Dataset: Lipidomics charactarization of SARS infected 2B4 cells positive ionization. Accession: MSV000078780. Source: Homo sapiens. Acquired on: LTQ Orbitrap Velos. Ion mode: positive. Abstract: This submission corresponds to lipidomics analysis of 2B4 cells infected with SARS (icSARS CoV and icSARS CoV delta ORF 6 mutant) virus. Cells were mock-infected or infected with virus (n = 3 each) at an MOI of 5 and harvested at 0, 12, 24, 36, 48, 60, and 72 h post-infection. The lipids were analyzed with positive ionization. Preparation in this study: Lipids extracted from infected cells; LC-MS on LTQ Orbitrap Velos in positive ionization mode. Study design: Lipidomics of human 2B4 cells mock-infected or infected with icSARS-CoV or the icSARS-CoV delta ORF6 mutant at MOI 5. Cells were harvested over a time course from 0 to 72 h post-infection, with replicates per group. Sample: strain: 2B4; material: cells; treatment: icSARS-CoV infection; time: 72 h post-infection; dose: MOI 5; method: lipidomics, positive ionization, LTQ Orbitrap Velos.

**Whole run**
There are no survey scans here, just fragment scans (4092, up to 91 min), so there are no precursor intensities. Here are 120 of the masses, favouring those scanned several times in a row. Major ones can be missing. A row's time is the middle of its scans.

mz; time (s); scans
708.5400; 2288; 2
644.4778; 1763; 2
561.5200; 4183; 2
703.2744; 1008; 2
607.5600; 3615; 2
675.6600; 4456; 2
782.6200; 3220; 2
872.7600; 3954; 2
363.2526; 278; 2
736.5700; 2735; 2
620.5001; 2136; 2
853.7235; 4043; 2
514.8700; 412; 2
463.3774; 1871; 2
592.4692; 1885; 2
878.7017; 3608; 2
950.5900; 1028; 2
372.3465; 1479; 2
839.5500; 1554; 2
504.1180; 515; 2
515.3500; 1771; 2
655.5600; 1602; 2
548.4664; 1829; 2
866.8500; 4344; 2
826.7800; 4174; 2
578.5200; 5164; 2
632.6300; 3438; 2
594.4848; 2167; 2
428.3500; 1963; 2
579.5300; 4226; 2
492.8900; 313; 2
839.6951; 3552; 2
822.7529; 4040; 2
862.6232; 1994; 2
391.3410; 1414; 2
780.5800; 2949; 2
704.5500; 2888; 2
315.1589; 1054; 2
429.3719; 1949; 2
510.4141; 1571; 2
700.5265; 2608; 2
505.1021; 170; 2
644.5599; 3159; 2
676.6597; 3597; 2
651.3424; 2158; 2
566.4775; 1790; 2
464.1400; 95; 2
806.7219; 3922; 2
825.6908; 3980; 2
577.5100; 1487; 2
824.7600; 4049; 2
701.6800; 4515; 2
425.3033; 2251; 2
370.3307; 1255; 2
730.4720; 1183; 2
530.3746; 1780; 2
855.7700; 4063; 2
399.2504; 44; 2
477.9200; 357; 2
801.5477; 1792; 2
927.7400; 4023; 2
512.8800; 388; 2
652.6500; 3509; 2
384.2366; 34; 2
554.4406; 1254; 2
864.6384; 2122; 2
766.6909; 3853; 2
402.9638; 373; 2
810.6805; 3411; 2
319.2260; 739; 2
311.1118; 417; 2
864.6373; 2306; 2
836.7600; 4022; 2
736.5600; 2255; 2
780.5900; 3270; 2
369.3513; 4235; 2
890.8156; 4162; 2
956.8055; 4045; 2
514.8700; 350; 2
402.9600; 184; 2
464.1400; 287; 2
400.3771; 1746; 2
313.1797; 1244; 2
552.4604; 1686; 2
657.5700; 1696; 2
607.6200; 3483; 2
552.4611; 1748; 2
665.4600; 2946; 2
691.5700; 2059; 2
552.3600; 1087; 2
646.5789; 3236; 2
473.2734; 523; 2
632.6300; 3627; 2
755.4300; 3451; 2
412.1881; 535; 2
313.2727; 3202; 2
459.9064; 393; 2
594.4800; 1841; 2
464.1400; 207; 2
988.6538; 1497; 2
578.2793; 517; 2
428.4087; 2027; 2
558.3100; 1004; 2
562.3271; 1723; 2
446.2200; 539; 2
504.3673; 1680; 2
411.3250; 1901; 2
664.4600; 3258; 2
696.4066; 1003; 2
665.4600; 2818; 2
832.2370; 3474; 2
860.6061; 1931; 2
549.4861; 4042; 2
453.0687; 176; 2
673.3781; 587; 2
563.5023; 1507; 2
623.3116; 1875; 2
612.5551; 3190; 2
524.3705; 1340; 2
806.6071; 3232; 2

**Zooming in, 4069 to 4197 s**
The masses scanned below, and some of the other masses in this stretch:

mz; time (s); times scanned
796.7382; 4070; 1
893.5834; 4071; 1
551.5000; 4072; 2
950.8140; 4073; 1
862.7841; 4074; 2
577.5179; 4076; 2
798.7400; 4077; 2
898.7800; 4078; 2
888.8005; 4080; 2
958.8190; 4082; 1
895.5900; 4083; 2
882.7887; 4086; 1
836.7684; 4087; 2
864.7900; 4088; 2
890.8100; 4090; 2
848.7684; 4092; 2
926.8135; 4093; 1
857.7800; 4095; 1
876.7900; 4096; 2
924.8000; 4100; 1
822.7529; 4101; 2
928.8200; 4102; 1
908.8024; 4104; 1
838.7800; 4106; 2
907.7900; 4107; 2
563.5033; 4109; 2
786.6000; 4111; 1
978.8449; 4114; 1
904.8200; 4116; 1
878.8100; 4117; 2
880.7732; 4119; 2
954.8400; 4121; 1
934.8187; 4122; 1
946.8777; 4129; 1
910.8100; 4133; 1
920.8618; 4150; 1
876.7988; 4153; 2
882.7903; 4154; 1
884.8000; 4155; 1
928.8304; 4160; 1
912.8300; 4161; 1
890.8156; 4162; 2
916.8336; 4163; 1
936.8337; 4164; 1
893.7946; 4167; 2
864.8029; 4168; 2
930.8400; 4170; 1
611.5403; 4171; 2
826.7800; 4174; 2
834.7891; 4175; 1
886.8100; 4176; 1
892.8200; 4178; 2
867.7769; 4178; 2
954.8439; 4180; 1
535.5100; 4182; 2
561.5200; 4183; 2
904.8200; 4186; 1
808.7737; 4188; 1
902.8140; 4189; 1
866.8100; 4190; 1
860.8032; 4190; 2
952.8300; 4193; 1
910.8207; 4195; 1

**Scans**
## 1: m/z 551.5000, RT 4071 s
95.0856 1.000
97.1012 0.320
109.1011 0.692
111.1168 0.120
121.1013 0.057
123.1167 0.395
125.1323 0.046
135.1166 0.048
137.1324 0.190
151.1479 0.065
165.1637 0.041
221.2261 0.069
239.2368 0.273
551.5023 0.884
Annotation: Peaks explained: 239.2368 C16H31O+, 137.1324 C10H17+, 123.1167 C9H15+, 109.1011 C8H13+, 97.1012 C7H13+, 95.0856 C7H11+. The ion is C35H67O4+. Class: Glycerolipids.

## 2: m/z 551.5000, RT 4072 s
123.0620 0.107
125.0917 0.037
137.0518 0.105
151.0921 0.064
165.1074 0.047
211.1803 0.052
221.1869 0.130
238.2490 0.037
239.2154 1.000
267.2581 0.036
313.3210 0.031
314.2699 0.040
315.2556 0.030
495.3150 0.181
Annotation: The ion is C35H67O4+. A better scan would help confirm this.

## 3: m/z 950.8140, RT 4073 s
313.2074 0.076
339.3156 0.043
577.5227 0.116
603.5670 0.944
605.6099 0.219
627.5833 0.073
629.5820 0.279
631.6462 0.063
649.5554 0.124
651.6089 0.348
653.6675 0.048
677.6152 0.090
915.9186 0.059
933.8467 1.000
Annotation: Best ion formula, uncertain: C61H108NO6+.

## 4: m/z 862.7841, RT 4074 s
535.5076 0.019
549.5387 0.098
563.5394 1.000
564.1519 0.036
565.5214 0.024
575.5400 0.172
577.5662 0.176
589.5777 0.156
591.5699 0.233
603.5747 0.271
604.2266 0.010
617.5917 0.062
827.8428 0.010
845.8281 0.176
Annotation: Peaks explained: 591.5699 C39H75O3+, 575.5400 C38H71O3+, 563.5394 C37H71O3+. Best ion formula, uncertain: C54H104NO6+.

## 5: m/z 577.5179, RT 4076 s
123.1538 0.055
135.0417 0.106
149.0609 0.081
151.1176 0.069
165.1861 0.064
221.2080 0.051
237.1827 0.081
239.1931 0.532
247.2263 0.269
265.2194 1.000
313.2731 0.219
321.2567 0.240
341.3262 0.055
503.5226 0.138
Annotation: Best ion formula, uncertain: C37H69O4+. Some main peaks are unassigned, so the spectrum may be mixed.

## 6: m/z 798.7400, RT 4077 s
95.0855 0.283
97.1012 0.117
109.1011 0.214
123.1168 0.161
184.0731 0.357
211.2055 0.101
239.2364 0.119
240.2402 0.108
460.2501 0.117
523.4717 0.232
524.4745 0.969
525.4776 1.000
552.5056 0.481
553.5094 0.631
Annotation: Low-mass fragments fit 123.1168 C9H15+, 109.1011 C8H13+, 97.1012 C7H13+, 95.0855 C7H11+. No confident formula. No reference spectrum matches.

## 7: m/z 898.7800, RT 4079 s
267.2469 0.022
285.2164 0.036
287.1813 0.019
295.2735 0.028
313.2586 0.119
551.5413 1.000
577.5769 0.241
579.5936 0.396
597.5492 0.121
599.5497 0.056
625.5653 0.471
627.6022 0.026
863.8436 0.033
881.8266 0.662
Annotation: Best ion formula, uncertain: C57H104NO6+. A better scan would help confirm this.

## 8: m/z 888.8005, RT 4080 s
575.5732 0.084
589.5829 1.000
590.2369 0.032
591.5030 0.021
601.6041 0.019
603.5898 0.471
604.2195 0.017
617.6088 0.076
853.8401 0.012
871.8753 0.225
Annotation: Best ion formula, uncertain: C56H106NO6+. A better scan would help confirm this.

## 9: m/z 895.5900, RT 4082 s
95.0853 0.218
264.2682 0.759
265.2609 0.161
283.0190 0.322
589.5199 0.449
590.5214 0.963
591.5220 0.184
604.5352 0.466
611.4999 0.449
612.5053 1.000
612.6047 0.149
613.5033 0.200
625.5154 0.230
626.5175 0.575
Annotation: Low-mass fragments fit 95.0853 C7H11+. No confident formula. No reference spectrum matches.

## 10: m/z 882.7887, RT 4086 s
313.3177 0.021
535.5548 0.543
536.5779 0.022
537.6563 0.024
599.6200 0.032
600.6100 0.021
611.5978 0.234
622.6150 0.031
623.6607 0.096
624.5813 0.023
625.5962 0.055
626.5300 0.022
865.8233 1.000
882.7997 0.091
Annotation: Best ion formula, uncertain: C57H104NO5+. A better scan would help confirm this. Some main peaks are unassigned, so the spectrum may be mixed.

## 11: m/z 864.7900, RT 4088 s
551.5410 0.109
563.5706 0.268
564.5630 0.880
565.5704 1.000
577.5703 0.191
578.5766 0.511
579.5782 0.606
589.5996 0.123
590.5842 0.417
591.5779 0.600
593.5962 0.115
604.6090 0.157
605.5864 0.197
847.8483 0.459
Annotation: Best ion formula, uncertain: C54H104NO6+. What was isolated is the M+2 isotope of that ion.

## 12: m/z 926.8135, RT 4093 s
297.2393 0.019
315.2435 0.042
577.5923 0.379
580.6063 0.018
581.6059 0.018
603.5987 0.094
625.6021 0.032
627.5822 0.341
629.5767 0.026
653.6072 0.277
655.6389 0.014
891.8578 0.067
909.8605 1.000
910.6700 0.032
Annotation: Best ion formula, uncertain: C59H108NO6+. A better scan would help confirm this. Some main peaks are unassigned, so the spectrum may be mixed.

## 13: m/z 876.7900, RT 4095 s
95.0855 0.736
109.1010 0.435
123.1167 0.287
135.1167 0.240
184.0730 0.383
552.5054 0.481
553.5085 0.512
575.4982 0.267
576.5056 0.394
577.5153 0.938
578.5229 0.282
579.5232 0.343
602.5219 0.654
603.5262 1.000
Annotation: Low-mass fragments fit 135.1167 C10H15+, 123.1167 C9H15+, 109.1010 C8H13+, 95.0855 C7H11+. No confident formula. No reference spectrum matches.

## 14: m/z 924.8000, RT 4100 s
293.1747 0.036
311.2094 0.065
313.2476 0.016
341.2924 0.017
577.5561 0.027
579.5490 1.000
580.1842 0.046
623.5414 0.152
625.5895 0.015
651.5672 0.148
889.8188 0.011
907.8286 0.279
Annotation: Best ion formula, uncertain: C59H106NO6+.

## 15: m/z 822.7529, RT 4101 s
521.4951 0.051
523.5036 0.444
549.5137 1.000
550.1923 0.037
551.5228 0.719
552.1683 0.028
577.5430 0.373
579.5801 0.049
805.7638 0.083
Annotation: Best ion formula, uncertain: C51H100NO6+.

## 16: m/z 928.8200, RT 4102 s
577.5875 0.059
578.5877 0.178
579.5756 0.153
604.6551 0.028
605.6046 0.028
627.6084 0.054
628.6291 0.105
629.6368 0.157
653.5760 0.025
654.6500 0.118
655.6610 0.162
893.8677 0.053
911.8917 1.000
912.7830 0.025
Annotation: Best ion formula, uncertain: C59H108NO6+. What was isolated is the M+2 isotope of that ion.

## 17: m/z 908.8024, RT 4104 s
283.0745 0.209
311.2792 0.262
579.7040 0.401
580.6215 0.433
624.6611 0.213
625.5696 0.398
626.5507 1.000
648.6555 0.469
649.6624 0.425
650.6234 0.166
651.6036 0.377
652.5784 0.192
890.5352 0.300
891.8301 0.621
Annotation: Best ion formula, uncertain: C59H106NO5+. A better scan would help confirm this.

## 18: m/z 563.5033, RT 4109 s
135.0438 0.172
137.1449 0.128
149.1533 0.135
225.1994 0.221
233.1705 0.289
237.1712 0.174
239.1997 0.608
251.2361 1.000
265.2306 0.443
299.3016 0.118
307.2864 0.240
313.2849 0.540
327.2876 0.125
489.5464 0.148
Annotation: The ion is C36H67O4+. A better scan would help confirm this.

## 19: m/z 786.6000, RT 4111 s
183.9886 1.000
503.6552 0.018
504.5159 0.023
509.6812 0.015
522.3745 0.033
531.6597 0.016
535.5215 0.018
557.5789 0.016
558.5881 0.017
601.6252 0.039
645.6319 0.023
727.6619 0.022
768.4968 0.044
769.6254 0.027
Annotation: Best ion formula, uncertain: C44H85NO8P+. A better scan would help confirm this.

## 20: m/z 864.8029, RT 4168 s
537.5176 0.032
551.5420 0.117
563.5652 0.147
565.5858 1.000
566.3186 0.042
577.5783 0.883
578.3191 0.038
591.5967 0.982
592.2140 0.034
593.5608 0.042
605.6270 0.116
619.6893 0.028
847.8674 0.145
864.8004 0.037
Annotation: Best ion formula, uncertain: C54H106NO6+. A better scan would help confirm this.

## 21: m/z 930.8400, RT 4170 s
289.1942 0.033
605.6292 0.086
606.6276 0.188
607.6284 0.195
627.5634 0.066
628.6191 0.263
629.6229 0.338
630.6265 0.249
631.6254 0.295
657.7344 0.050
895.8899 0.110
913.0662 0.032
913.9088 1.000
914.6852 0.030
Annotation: Best ion formula, uncertain: C59H110NO6+. What was isolated is the M+2 isotope of that ion.

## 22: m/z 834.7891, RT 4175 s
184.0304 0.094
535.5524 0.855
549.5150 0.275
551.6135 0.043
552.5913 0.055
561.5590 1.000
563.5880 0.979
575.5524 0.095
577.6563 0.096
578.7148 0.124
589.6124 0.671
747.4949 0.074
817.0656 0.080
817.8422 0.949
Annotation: Assigned ions: 561.5590 C38H73O2+, 551.6135 C38H79O+. Best ion formula, uncertain: C53H104NO5+.

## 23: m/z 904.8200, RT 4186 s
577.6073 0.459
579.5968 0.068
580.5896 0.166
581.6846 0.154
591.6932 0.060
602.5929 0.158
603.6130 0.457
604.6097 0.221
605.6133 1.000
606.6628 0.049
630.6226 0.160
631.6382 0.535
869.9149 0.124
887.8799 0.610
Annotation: Best ion formula, uncertain: C57H108NO6+. What was isolated is the M+2 isotope of that ion.

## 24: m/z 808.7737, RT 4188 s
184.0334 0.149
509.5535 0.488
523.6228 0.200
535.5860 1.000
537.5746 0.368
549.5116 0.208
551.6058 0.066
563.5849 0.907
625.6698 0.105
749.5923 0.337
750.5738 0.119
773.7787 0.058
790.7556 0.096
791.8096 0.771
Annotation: Best ion formula, uncertain: C51H102NO5+.

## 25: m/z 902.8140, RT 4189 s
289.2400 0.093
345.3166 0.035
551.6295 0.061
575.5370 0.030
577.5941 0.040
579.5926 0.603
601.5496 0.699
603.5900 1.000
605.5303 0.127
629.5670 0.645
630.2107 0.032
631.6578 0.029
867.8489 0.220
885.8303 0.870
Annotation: Best ion formula, uncertain: C57H108NO6+.

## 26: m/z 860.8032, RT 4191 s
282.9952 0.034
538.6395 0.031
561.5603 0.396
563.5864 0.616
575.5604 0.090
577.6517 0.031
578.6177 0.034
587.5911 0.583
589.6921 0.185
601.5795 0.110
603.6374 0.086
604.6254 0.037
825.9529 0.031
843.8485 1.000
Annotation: Best ion formula, uncertain: C55H106NO5+. A better scan would help confirm this. Some main peaks are unassigned, so the spectrum may be mixed.

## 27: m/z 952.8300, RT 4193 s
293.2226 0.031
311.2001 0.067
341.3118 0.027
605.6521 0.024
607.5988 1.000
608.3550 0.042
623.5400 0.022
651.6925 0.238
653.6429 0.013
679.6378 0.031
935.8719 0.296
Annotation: The ion is C61H110NO6+. A better scan would help confirm this.

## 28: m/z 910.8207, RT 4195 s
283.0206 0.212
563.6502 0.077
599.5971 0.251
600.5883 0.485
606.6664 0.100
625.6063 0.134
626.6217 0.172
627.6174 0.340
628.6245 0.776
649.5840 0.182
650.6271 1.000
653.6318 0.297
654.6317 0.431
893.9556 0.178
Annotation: Best ion formula, uncertain: C59H108NO5+. A better scan would help confirm this.

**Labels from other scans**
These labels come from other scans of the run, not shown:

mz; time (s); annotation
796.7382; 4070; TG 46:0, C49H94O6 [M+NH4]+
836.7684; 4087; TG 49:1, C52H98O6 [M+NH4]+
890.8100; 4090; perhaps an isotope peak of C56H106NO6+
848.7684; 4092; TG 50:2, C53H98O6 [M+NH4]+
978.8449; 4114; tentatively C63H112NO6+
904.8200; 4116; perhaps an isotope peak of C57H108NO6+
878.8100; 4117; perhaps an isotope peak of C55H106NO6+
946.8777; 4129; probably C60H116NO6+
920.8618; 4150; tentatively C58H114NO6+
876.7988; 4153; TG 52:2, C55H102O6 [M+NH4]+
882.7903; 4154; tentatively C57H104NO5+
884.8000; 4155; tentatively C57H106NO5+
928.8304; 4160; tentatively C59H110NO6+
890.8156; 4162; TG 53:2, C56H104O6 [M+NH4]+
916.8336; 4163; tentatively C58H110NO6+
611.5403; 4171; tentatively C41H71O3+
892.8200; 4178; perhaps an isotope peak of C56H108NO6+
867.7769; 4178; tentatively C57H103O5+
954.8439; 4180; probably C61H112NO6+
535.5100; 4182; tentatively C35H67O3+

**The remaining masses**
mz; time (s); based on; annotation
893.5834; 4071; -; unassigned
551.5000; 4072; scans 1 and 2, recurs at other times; C35H67O4+ (perhaps background, or a peak's tail)
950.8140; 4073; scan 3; tentatively C61H108NO6+
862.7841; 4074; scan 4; tentatively C54H104NO6+
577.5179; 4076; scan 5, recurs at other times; tentatively C37H69O4+ (the spectrum may be mixed) (perhaps background, or a peak's tail)
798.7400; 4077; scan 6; unassigned
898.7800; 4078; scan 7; tentatively C57H104NO6+
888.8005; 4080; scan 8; tentatively C56H106NO6+
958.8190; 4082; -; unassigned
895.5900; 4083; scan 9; unassigned
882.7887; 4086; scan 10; tentatively C57H104NO5+ (the spectrum may be mixed)
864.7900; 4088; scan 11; perhaps an isotope peak of C54H104NO6+
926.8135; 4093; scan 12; tentatively C59H108NO6+ (the spectrum may be mixed)
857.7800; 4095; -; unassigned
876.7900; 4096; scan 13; unassigned
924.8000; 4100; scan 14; tentatively C59H106NO6+
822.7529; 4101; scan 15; tentatively C51H100NO6+
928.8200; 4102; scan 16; perhaps an isotope peak of C59H108NO6+
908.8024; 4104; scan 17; tentatively C59H106NO5+
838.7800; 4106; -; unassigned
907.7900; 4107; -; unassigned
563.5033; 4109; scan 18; probably C36H67O4+
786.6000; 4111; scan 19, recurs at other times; tentatively C44H85NO8P+ (perhaps background, or a peak's tail)
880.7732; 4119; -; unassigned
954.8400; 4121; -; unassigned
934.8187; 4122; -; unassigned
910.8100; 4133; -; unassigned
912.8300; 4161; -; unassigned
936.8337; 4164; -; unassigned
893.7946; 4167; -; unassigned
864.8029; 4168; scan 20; tentatively C54H106NO6+
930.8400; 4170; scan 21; perhaps an isotope peak of C59H110NO6+
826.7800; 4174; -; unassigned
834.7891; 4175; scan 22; tentatively C53H104NO5+
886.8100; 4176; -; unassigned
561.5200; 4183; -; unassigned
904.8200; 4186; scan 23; perhaps an isotope peak of C57H108NO6+
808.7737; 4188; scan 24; tentatively C51H102NO5+
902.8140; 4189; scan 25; tentatively C57H108NO6+
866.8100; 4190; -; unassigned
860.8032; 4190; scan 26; tentatively C55H106NO5+ (the spectrum may be mixed)
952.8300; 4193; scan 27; probably C61H110NO6+
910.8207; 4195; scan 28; tentatively C59H108NO5+